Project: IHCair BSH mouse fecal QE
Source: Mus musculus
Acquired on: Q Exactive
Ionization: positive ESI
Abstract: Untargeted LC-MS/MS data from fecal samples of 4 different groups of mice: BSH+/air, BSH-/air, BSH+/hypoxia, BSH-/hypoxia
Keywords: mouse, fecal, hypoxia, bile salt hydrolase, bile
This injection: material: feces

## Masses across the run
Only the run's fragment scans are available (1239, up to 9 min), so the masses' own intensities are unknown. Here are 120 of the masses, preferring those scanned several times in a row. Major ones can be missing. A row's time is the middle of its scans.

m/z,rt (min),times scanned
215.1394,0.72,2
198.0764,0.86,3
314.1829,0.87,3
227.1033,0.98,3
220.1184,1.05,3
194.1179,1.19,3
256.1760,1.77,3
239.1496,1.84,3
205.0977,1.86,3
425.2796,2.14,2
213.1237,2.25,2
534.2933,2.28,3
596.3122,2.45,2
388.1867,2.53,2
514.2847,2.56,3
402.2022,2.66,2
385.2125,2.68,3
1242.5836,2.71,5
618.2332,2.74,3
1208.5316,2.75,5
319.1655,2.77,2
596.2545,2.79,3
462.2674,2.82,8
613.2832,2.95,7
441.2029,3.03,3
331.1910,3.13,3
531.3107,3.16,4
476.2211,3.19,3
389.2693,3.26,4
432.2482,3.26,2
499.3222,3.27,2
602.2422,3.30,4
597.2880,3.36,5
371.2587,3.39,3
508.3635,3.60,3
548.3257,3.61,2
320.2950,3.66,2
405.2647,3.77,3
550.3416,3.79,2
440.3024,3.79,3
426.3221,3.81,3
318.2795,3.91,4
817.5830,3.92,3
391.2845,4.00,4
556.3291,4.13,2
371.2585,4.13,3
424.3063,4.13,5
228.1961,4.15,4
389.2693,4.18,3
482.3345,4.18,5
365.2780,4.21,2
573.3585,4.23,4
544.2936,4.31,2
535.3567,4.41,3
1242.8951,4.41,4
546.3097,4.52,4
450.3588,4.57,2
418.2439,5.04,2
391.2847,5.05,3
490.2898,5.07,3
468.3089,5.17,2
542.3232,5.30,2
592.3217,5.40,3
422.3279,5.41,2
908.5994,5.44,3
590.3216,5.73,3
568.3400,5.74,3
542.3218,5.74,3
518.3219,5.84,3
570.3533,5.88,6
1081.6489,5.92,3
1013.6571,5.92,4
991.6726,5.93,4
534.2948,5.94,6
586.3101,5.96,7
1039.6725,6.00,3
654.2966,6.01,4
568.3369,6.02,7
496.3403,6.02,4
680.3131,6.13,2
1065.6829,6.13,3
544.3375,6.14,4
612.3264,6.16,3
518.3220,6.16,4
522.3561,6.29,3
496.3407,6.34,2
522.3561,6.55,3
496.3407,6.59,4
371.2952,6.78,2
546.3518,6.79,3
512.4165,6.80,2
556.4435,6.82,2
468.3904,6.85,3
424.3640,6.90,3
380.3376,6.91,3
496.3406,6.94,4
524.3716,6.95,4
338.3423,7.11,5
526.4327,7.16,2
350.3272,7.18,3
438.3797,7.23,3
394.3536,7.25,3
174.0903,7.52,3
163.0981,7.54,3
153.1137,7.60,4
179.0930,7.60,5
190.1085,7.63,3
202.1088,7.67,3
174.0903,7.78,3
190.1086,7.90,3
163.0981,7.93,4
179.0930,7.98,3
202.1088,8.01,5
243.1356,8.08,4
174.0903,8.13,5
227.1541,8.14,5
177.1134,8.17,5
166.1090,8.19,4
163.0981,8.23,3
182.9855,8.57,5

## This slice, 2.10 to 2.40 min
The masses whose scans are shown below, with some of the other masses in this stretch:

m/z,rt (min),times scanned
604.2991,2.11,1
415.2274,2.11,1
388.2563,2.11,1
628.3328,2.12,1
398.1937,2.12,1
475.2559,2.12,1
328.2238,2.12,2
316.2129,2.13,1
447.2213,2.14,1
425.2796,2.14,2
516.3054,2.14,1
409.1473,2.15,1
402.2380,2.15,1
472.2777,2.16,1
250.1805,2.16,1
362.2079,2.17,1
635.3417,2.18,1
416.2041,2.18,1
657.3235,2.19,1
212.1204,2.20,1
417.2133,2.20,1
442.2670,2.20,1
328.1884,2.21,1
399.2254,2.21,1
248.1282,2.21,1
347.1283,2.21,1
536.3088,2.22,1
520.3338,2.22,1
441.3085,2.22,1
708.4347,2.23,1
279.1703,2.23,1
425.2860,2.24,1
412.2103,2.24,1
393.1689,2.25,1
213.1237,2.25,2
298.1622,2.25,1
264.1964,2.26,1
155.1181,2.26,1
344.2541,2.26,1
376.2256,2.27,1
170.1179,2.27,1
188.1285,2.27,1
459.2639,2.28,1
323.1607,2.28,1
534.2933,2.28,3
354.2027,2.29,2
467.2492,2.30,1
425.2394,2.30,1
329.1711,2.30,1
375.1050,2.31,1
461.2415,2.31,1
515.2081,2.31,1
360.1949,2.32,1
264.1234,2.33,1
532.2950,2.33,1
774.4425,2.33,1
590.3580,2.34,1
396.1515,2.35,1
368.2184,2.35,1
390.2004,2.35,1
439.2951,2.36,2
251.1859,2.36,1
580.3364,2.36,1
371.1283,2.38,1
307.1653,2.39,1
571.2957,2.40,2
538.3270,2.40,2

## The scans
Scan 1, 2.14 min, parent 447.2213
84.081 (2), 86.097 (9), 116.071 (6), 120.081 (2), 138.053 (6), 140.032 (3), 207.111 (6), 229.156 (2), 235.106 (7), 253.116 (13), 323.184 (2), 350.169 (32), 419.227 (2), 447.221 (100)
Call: Likely formula C20H32N4O6 ([M+Na]+, ion C20H32N4NaO6+). Estimated probability 0.89. Likely class: Polypeptides. This scan alone may not settle the call.
Assigned peaks: 447.221 = precursor; 419.227 = C19H32N4NaO5+; 350.169 = C15H25N3NaO5+; 253.116 = C10H18N2NaO4+; 235.106 = C10H16N2NaO3+; 207.111 = C9H16N2NaO2+; 140.032 = C4H7NNaO3+; 138.053 = C5H9NNaO2+; 120.081 = C8H10N+; 116.071 = C5H10NO2+; 86.097 = C5H12N+; 84.081 = C5H10N+

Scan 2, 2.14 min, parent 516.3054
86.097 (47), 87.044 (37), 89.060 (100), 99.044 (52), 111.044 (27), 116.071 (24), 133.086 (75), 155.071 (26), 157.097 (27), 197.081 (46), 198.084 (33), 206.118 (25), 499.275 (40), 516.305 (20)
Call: Small ions: 157.097 C7H13N2O2+, 155.071 C8H11O3+, 116.071 C5H10NO2+, 111.044 C6H7O2+, 89.060 C4H9O2+, 87.044 C4H7O2+, 86.097 C5H12N+.

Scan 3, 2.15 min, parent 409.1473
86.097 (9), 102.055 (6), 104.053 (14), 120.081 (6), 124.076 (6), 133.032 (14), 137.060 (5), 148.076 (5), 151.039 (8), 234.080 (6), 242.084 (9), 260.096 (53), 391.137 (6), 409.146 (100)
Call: Losses from the precursor: H2O to 391.137. Small ions: 124.076 C7H10NO+, 120.081 C8H10N+, 102.055 C4H8NO2+, 86.097 C5H12N+.

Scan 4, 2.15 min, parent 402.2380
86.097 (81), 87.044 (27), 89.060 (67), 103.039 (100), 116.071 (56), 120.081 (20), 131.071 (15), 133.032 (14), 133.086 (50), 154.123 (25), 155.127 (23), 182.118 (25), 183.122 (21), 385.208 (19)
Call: Small ions: 154.123 C9H16NO+, 131.071 C6H11O3+, 120.081 C8H10N+, 116.071 C5H10NO2+, 103.039 C4H7O3+, 89.060 C4H9O2+, 87.044 C4H7O2+, 86.097 C5H12N+.

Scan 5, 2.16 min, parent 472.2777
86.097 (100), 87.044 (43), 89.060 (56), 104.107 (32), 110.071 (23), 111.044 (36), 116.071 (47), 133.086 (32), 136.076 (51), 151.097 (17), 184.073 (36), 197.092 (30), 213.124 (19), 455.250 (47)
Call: Candidate ion formulas, none certain: C21H38N5O7+ 0.56. If C21H38N5O7+: assigned product ions: 455.250 C21H35N4O7+, 213.124 C10H17N2O3+, 197.092 C9H13N2O3+, 151.097 C6H15O4+, 136.076 C8H10NO+, 133.086 C6H13O3+, 116.071 C5H10NO2+, 111.044 C6H7O2+, 110.071 C5H8N3+, 104.107 C5H14NO+, 89.060 C4H9O2+, 87.044 C4H7O2+, 86.097 C5H12N+. Losses from the precursor: NH3 to 455.250.

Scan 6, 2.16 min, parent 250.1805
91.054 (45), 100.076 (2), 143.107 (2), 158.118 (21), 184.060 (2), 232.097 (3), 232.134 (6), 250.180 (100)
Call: Likely formula C15H24NO2 ([M]+, ion C15H24NO2+). Estimated probability 0.87.
Ranked candidates: C[N+](C)(CCCCCC(=O)O)Cc1ccccc1 as [M]+ (in silico) 0.21; 8-(benzylamino)octanoic acid, O=C(O)CCCCCCCNCc1ccccc1 as [M+H]+ 0.03; something else 0.76
Assigned peaks: 250.180 = precursor; 158.118 = C8H16NO2+; 143.107 = C8H15O2+; 100.076 = C5H10NO+; 91.054 = C7H7+

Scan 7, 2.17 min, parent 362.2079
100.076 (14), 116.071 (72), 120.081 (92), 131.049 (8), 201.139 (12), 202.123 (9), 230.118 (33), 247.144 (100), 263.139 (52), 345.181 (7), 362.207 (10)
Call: [M+H]+ of C19H27N3O4; a weak lead is Val-Phe-Pro, CC(C)C(N)C(=O)NC(Cc1ccccc1)C(=O)N1CCCC1C(=O)O or something close to it. Estimated probability 0.52. Likely class: Carboxylic acids and derivatives.
Assigned peaks: 362.207 = precursor; 345.181 = C19H25N2O4+; 263.139 = C14H19N2O3+; 247.144 = C14H19N2O2+; 230.118 = C14H16NO2+; 202.123 = C13H16NO+; 201.139 = C13H17N2+; 131.049 = C9H7O+; 120.081 = C8H10N+; 116.071 = C5H10NO2+; 100.076 = C5H10NO+

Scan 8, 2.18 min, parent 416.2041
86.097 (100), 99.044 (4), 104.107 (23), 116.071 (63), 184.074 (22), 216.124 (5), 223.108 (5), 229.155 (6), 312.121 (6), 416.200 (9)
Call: Candidate ion formulas, none certain: C18H30N3O8+ 0.22. Small ions: 116.071 C5H10NO2+, 104.107 C5H14NO+, 86.097 C5H12N+.

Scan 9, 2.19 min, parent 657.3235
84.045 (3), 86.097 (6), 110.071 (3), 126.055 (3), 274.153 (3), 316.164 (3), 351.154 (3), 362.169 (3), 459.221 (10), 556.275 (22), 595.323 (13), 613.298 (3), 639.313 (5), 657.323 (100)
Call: Likely formula C30H46N6O9 ([M+Na]+, ion C30H46N6NaO9+). Estimated probability 0.75.
Ranked candidates for C30H46N6O9 [M+Na]+: CCC(C)C(NC(=O)C1CCCN1C(=O)C1CCC(=O)N1)C(=O)N1CCCC1C(=O)N1CCCC1C(=O)NC(C(=O)O)C(C)O (in silico) 0.07; CC(C)CC(NC(=O)C1CCCN1C(=O)C1CCC(=O)N1)C(=O)N1CCCC1C(=O)N1CCCC1C(=O)NC(C(=O)O)C(C)O (in silico) 0.05; something else 0.88
Assigned peaks: 657.323 = precursor; 639.313 = C30H44N6NaO8+; 595.323 = C29H44N6NaO6+; 316.164 = C15H23N3NaO3+; 274.153 = C13H21N3NaO2+; 126.055 = C6H8NO2+; 110.071 = C5H8N3+; 86.097 = C5H12N+; 84.045 = C4H6NO+

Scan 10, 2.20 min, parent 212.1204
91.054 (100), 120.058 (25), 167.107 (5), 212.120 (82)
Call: Likely formula C12H18ClN ([M+H]+, ion C12H19ClN+). Estimated probability 0.73. Likely class: Benzene and substituted derivatives.
Ranked candidates for C12H18ClN [M+H]+: Mefenorex, CC(Cc1ccccc1)NCCCCl 0.21; something else 0.79
Assigned peaks: 212.120 = precursor; 120.058 = C5H11ClN+; 91.054 = C7H7+

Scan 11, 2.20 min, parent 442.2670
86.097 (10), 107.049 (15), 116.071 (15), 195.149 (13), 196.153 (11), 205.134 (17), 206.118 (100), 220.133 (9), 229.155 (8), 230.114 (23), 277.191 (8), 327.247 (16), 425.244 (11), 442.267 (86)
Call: Elutes with scan 1, and the two masses fit one molecule, C20H32N4O6, as [M+Na]+ there and [M+NH4]+ here. So this ion is probably C20H36N5O6+.
Assigned peaks: 442.267 = precursor; 277.191 = C16H25N2O2+; 230.114 = C9H16N3O4+; 229.155 = C11H21N2O3+; 220.133 = C13H18NO2+; 206.118 = C12H16NO2+; 205.134 = C12H17N2O+; 195.149 = C11H19N2O+; 116.071 = C5H10NO2+; 107.049 = C7H7O+; 86.097 = C5H12N+

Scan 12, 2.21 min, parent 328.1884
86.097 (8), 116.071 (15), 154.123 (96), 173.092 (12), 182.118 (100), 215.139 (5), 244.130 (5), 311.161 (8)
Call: Ion formula probably C15H26N3O5+. This scan alone may not settle the call. Estimated probability 0.86.
Assigned peaks: 311.161 = C15H23N2O5+; 244.130 = C10H18N3O4+; 215.139 = C10H19N2O3+; 182.118 = C10H16NO2+; 173.092 = C7H13N2O3+; 154.123 = C9H16NO+; 116.071 = C5H10NO2+; 86.097 = C5H12N+

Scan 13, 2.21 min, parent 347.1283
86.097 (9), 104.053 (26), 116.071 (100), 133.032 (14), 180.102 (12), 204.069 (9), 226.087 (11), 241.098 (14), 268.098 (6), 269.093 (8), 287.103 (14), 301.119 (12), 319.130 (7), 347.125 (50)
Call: Candidate ion formulas, none certain: C14H23N2O6S+ 0.10. Small ions: 116.071 C5H10NO2+, 86.097 C5H12N+.

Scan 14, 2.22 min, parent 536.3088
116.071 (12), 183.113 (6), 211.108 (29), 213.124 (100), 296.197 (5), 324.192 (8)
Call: Ion formula probably C26H42N5O7+. This ion alone may not settle the call. Estimated probability 0.56.
Assigned peaks: 324.192 = C16H26N3O4+; 296.197 = C15H26N3O3+; 213.124 = C10H17N2O3+; 211.108 = C10H15N2O3+; 183.113 = C9H15N2O2+; 116.071 = C5H10NO2+

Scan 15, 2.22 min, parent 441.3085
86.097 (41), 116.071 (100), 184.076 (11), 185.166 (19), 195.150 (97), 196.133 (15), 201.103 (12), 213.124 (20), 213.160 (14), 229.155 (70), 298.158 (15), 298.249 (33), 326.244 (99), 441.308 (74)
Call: Likely formula C22H40N4O5 ([M+H]+, ion C22H41N4O5+). Estimated probability 0.74.
Assigned peaks: 441.308 = precursor; 326.244 = C17H32N3O3+; 298.249 = C16H32N3O2+; 229.155 = C11H21N2O3+; 213.160 = C11H21N2O2+; 213.124 = C10H17N2O3+; 201.103 = C12H13N2O+; 196.133 = C11H18NO2+; 195.150 = C11H19N2O+; 185.166 = C10H21N2O+; 184.076 = C12H10NO+; 116.071 = C5H10NO2+; 86.097 = C5H12N+

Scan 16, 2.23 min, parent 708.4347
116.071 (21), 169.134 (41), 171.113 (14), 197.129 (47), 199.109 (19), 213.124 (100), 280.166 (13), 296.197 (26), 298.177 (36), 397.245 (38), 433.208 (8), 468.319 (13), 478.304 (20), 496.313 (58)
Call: Small ions: 116.071 C5H10NO2+.

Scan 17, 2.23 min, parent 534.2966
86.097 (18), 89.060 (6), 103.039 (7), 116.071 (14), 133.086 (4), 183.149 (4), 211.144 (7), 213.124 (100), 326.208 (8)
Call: Candidate ion formulas, none certain: C31H40N3O5+ 0.18. Small ions: 116.071 C5H10NO2+, 103.039 C4H7O3+, 89.060 C4H9O2+, 86.097 C5H12N+.

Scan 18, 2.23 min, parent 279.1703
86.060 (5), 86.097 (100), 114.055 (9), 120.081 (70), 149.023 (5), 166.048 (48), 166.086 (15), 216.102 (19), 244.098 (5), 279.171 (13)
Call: [M+H]+ of C15H22N2O3; probably H-Leu-Phe-OH, CC(C)CC(N)C(=O)NC(Cc1ccccc1)C(=O)O or a near isomer. Estimated probability 0.71. Likely class: Carboxylic acids and derivatives.
Ranked candidates for C15H22N2O3 [M+H]+: H-Leu-Phe-OH, CC(C)CC(N)C(=O)NC(Cc1ccccc1)C(=O)O 0.50; H-Ile-Phe, CCC(C)C(N)C(=O)NC(Cc1ccccc1)C(=O)O 0.06; something else 0.44
Assigned peaks: 279.171 = precursor; 216.102 = C13H14NO2+; 166.086 = C9H12NO2+; 149.023 = C8H5O3+; 120.081 = C8H10N+; 114.055 = C5H8NO2+; 86.097 = C5H12N+; 86.060 = C4H8NO+

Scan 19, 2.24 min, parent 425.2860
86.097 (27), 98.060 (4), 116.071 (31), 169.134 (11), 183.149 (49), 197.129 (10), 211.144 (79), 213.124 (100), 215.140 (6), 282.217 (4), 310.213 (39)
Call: Candidate ion formulas, none certain: C19H41N2O8+ 0.30. Small ions: 116.071 C5H10NO2+, 86.097 C5H12N+.

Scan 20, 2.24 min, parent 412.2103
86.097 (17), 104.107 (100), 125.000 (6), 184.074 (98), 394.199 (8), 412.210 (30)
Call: A weak lead: LPC 9:1;O, C17H34NO8P, [M+H]+. Estimated probability 0.75.
Assigned peaks: 412.210 = precursor; 394.199 = C17H33NO7P+; 184.074 = C5H15NO4P+; 125.000 = C2H6O4P+; 104.107 = C5H14NO+; 86.097 = C5H12N+

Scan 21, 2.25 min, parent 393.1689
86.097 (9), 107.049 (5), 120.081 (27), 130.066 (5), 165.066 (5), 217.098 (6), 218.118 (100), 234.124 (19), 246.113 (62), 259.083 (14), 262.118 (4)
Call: Small ions: 130.066 C9H8N+, 120.081 C8H10N+, 86.097 C5H12N+.

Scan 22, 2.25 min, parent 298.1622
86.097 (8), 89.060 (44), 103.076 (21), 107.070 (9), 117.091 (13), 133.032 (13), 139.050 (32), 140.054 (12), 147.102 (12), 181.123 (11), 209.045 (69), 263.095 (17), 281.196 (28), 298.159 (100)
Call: Small ions: 147.102 C7H15O3+, 117.091 C6H13O2+, 107.070 C4H11O3+, 103.076 C5H11O2+, 89.060 C4H9O2+, 86.097 C5H12N+.

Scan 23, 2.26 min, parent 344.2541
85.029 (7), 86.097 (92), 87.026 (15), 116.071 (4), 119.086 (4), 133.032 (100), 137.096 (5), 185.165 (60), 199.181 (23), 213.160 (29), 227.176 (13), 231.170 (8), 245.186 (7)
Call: Likely formula C17H33N3O4 ([M+H]+, ion C17H34N3O4+). Estimated probability 0.93. Likely class: Polypeptides.
Assigned peaks: 245.186 = C12H25N2O3+; 231.170 = C11H23N2O3+; 227.176 = C12H23N2O2+; 213.160 = C11H21N2O2+; 199.181 = C11H23N2O+; 185.165 = C10H21N2O+; 137.096 = C9H13O+; 119.086 = C9H11+; 116.071 = C5H10NO2+; 86.097 = C5H12N+; 85.029 = C4H5O2+

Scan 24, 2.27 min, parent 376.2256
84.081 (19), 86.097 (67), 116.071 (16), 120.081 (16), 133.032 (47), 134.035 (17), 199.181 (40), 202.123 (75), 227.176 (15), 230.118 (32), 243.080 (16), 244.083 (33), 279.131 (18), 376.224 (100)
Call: Ion formula probably C20H30N3O4+. Estimated probability 0.60.
Assigned peaks: 376.224 = precursor; 244.083 = C13H12N2O3+•; 230.118 = C14H16NO2+; 227.176 = C12H23N2O2+; 202.123 = C13H16NO+; 199.181 = C11H23N2O+; 120.081 = C8H10N+; 116.071 = C5H10NO2+; 86.097 = C5H12N+; 84.081 = C5H10N+

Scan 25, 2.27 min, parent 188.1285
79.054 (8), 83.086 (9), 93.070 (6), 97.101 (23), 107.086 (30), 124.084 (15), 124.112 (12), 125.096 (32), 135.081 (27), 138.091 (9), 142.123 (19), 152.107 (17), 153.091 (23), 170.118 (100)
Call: Tentatively 9-amino-9-oxononanoic acid, NC(=O)CCCCCCCC(=O)O (C9H17NO3, [M+H]+). Estimated probability 0.52.
Ranked candidates for C9H17NO3 [M+H]+: 9-amino-9-oxononanoic acid, NC(=O)CCCCCCCC(=O)O 0.52; 8-amino-7-oxononanoic acid, CC(N)C(=O)CCCCCC(=O)O 0.07; 8-amino-2-methyl-8-oxooctanoic acid, CC(CCCCCC(N)=O)C(=O)O 0.05; something else 0.36
Assigned peaks: 170.118 = C9H16NO2+; 153.091 = C9H13O2+; 152.107 = C9H14NO+; 142.123 = C8H16NO+; 138.091 = C8H12NO+; 135.081 = C9H11O+; 125.096 = C8H13O+; 124.112 = C8H14N+; 107.086 = C8H11+; 97.101 = C7H13+; 93.070 = C7H9+; 83.086 = C6H11+; 79.054 = C6H7+

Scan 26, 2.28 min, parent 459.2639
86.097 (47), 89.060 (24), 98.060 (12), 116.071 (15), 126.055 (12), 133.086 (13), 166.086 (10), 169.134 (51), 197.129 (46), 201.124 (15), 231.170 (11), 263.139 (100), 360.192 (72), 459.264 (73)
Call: Small ions: 126.055 C6H8NO2+, 116.071 C5H10NO2+, 98.060 C5H8NO+, 89.060 C4H9O2+, 86.097 C5H12N+.

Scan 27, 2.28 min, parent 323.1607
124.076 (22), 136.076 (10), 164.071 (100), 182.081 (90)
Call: Ion formula probably C16H23N2O5+. Estimated probability 0.51.
Assigned peaks: 182.081 = C9H12NO3+; 164.071 = C9H10NO2+; 136.076 = C8H10NO+; 124.076 = C7H10NO+

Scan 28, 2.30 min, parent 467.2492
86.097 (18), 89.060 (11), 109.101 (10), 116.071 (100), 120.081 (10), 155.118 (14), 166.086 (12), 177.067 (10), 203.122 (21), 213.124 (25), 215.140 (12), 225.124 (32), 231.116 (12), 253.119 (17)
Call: Ion formula probably C22H35N4O7+. This scan alone may not settle the call. Estimated probability 0.67.
Assigned peaks: 253.119 = C12H17N2O4+; 231.116 = C18H15+; 225.124 = C11H17N2O3+; 215.140 = C10H19N2O3+; 213.124 = C10H17N2O3+; 166.086 = C9H12NO2+; 155.118 = C8H15N2O+; 120.081 = C8H10N+; 116.071 = C5H10NO2+; 109.101 = C8H13+; 89.060 = C4H9O2+; 86.097 = C5H12N+

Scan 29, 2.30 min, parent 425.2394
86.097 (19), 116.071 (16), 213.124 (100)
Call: Ion formula probably C20H33N4O6+. Estimated probability 0.80. Likely class: Polypeptides.
Assigned peaks: 213.124 = C10H17N2O3+; 116.071 = C5H10NO2+; 86.097 = C5H12N+

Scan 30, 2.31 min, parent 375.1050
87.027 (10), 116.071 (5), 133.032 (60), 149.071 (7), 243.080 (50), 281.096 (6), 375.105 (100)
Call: Candidate ion formulas, none certain: C15H23N2O5S2+ 0.57. Top candidate: [M+H]+ of C15H22N2O5S2. If C15H23N2O5S2+: assigned ions: 281.096 C13H17N2O3S+, 243.080 C10H15N2O3S+, 149.071 C8H9N2O+, 133.032 C5H9O2S+, 116.071 C5H10NO2+, 87.027 C4H7S+.

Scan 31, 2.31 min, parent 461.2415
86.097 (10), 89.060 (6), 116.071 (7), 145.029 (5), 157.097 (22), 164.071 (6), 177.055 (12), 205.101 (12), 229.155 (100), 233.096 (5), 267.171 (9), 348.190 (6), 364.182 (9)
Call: Likely formula C20H36N4O6S ([M+H]+, ion C20H37N4O6S+). Estimated probability 0.84. Likely class: Carboxylic acids and derivatives. This scan alone may not settle the call.
Ranked candidates for C20H36N4O6S [M+H]+: CCC(C)C(NC(=O)C1CCCN1C(=O)C(CCSC)NC(=O)C(N)C(C)O)C(=O)O (in silico) 0.10; CSCCC(NC(=O)C(N)C(C)O)C(=O)N1CCCC1C(=O)NC(CC(C)C)C(=O)O (in silico) 0.05; something else 0.85
Assigned peaks: 267.171 = C14H23N2O3+; 229.155 = C11H21N2O3+; 177.055 = C10H9O3+; 164.071 = C9H10NO2+; 157.097 = C7H13N2O2+; 145.029 = C9H5O2+; 116.071 = C5H10NO2+; 89.060 = C4H9O2+; 86.097 = C5H12N+

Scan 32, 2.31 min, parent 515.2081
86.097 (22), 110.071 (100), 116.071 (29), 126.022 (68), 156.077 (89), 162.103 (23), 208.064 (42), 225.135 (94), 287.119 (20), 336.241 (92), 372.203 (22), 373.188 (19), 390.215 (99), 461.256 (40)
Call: Ion formula probably C24H31N6O5S+. Estimated probability 0.52.
Assigned peaks: 390.215 = C19H28N5O4+; 373.188 = C19H25N4O4+; 372.203 = C19H26N5O3+; 225.135 = C10H17N4O2+; 208.064 = C7H14NO4S+; 162.103 = C9H12N3+; 156.077 = C6H10N3O2+; 126.022 = C2H8NO3S+; 116.071 = C5H10NO2+; 110.071 = C5H8N3+; 86.097 = C5H12N+

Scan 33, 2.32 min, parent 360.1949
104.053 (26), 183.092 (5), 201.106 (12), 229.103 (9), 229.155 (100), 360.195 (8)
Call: [M+H]+ of C16H29N3O4S; a weak lead is Met-Pro-Ile, CCC(C)C(NC(=O)C1CCCN1C(=O)C(N)CCSC)C(=O)O or something close to it. Estimated probability 0.52.
Ranked candidates for C16H29N3O4S [M+H]+: Met-Pro-Ile, CCC(C)C(NC(=O)C1CCCN1C(=O)C(N)CCSC)C(=O)O 0.22; Met-Pro-Leu, CSCCC(N)C(=O)N1CCCC1C(=O)NC(CC(C)C)C(=O)O 0.17; something else 0.61
Assigned peaks: 360.195 = precursor; 229.155 = C11H21N2O3+; 201.106 = C9H17N2OS+; 183.092 = C12H11N2+; 104.053 = C4H10NS+

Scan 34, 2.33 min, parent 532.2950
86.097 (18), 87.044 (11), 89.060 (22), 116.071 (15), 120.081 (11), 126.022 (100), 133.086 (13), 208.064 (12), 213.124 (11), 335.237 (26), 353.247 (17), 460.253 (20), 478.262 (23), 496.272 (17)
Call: Likely formula C26H45NO8S ([M+H]+, ion C26H46NO8S+). Estimated probability 0.88. Likely class: Steroids and steroid derivatives.
Ranked candidates for C26H45NO8S [M+H]+: CC(CCC(=O)NCCS(=O)(=O)O)C1CCC2(O)C3C(O)CC4CC(O)CC(O)C4(C)C3CCC12C 0.04; CC(CCC(=O)NCCS(=O)(=O)O)C1CCC2C3C(O)C(O)C4CC(O)CCC4(C)C3CC(O)C12C (in silico) 0.03; CC(CCC(=O)NCCS(=O)(=O)O)C1C(O)CC2C3C(O)C(O)C4CC(O)CCC4(C)C3CCC21C (in silico) 0.03; something else 0.90
Assigned peaks: 496.272 = C26H42NO6S+; 478.262 = C26H40NO5S+; 460.253 = C26H38NO4S+; 353.247 = C24H33O2+; 335.237 = C24H31O+; 208.064 = C7H14NO4S+; 133.086 = C6H13O3+; 126.022 = C2H8NO3S+; 120.081 = C8H10N+; 116.071 = C5H10NO2+; 89.060 = C4H9O2+; 87.044 = C4H7O2+; 86.097 = C5H12N+

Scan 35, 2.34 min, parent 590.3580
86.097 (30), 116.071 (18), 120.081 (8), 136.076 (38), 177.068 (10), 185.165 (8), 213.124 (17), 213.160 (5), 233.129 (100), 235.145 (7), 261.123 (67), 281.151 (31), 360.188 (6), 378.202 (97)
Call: Likely formula C30H47N5O7 ([M+H]+, ion C30H48N5O7+). Estimated probability 0.87. Likely class: Polypeptides.
Assigned peaks: 378.202 = C19H28N3O5+; 360.188 = C14H26N5O6+; 281.151 = C14H21N2O4+; 261.123 = C14H17N2O3+; 235.145 = C13H19N2O2+; 233.129 = C13H17N2O2+; 213.160 = C11H21N2O2+; 213.124 = C10H17N2O3+; 185.165 = C10H21N2O+; 136.076 = C8H10NO+; 120.081 = C8H10N+; 116.071 = C5H10NO2+; 86.097 = C5H12N+

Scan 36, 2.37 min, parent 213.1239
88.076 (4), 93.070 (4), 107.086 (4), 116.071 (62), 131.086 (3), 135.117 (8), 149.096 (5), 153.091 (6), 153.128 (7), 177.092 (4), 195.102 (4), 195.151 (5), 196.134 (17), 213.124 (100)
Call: Ion formula probably C10H17N2O3+. Estimated probability 0.66.
Ranked candidates for C10H16N2O3 [M+H]+: Butabarbital, CCC(C)C1(CC)C(=O)N=C(O)NC1=O 0.25; something else 0.75
Assigned peaks: 213.124 = precursor; 153.091 = C9H13O2+; 116.071 = C5H10NO2+; 107.086 = C8H11+; 93.070 = C7H9+; 88.076 = C4H10NO+

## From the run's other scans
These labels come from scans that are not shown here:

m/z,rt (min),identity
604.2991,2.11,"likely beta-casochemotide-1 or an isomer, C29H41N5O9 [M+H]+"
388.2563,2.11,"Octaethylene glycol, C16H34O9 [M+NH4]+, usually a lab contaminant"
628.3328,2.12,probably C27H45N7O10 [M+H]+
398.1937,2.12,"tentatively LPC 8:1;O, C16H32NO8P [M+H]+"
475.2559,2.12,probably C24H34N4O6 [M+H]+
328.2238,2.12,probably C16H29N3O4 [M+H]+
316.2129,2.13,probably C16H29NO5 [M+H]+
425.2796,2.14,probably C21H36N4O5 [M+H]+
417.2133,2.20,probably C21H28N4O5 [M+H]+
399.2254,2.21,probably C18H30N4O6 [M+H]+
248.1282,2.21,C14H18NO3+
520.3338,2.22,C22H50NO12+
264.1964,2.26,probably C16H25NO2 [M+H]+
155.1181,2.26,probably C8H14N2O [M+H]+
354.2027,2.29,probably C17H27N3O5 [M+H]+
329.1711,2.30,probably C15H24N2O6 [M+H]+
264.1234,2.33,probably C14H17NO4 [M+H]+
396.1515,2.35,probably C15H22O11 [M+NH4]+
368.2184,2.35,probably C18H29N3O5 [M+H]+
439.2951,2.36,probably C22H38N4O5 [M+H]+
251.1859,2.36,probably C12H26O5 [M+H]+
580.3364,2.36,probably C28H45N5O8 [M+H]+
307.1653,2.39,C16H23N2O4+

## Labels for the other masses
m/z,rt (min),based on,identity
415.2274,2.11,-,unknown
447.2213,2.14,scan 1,probably C20H32N4O6 [M+Na]+
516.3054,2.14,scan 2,unknown
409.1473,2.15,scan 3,unknown
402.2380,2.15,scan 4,unknown
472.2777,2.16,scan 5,unknown
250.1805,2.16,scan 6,probably C15H24NO2 [M]+
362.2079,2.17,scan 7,"tentatively Val-Phe-Pro or an isomer, C19H27N3O4 [M+H]+"
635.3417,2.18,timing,probably [M+H]+ of the molecule that gives 657.3235 (C30H46N6O9)
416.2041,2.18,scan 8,unknown
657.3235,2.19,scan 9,probably C30H46N6O9 [M+Na]+
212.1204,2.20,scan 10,probably C12H18ClN [M+H]+
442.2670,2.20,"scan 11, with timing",probably [M+NH4]+ of the molecule that gives 447.2213 (C20H32N4O6)
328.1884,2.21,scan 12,tentatively C15H26N3O5+
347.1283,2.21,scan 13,unknown
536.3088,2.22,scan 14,tentatively C26H42N5O7+
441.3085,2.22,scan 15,probably C22H40N4O5 [M+H]+
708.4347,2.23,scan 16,unknown
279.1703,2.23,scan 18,"likely H-Leu-Phe-OH or an isomer, C15H22N2O3 [M+H]+"
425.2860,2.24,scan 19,unknown
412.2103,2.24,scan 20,"tentatively LPC 9:1;O, C17H34NO8P [M+H]+"
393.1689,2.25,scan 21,unknown
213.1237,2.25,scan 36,tentatively C10H17N2O3+
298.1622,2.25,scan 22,unknown
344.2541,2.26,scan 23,probably C17H33N3O4 [M+H]+
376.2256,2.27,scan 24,tentatively C20H30N3O4+
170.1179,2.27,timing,probably [M+H-H2O]+ of the molecule that gives 188.1285 (tentatively 9-amino-9-oxononanoic acid)
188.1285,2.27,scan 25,"tentatively 9-amino-9-oxononanoic acid, C9H17NO3 [M+H]+"
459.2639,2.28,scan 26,unknown
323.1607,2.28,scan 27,tentatively C16H23N2O5+
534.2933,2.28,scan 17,unknown
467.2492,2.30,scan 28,tentatively C22H35N4O7+
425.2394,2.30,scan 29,tentatively C20H33N4O6+
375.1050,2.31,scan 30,unknown
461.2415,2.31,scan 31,probably C20H36N4O6S [M+H]+
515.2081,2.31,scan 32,tentatively C24H31N6O5S+
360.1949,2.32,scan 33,"tentatively Met-Pro-Ile or an isomer, C16H29N3O4S [M+H]+"
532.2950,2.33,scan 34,probably C26H45NO8S [M+H]+
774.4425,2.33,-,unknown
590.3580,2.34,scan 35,probably C30H47N5O7 [M+H]+
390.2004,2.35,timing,probably [M+Na]+ of the molecule that gives 368.2184 (C18H29N3O5)
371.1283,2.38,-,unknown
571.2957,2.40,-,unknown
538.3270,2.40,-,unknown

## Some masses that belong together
- At 2.14 min, 2 masses probably come from one molecule, C20H32N4O6: 447.2213 [M+Na]+ and 442.2670 [M+NH4]+.
- At 2.19 min, 2 masses probably come from one molecule, C30H46N6O9: 657.3235 [M+Na]+ and 635.3417 [M+H]+.
- At 2.27 min, 2 masses probably come from one molecule, tentatively 9-amino-9-oxononanoic acid (C9H17NO3): 188.1285 [M+H]+ and 170.1179 [M+H-H2O]+.
- At 2.35 min, 2 masses probably come from one molecule, C18H29N3O5: 368.2184 [M+H]+ and 390.2004 [M+Na]+.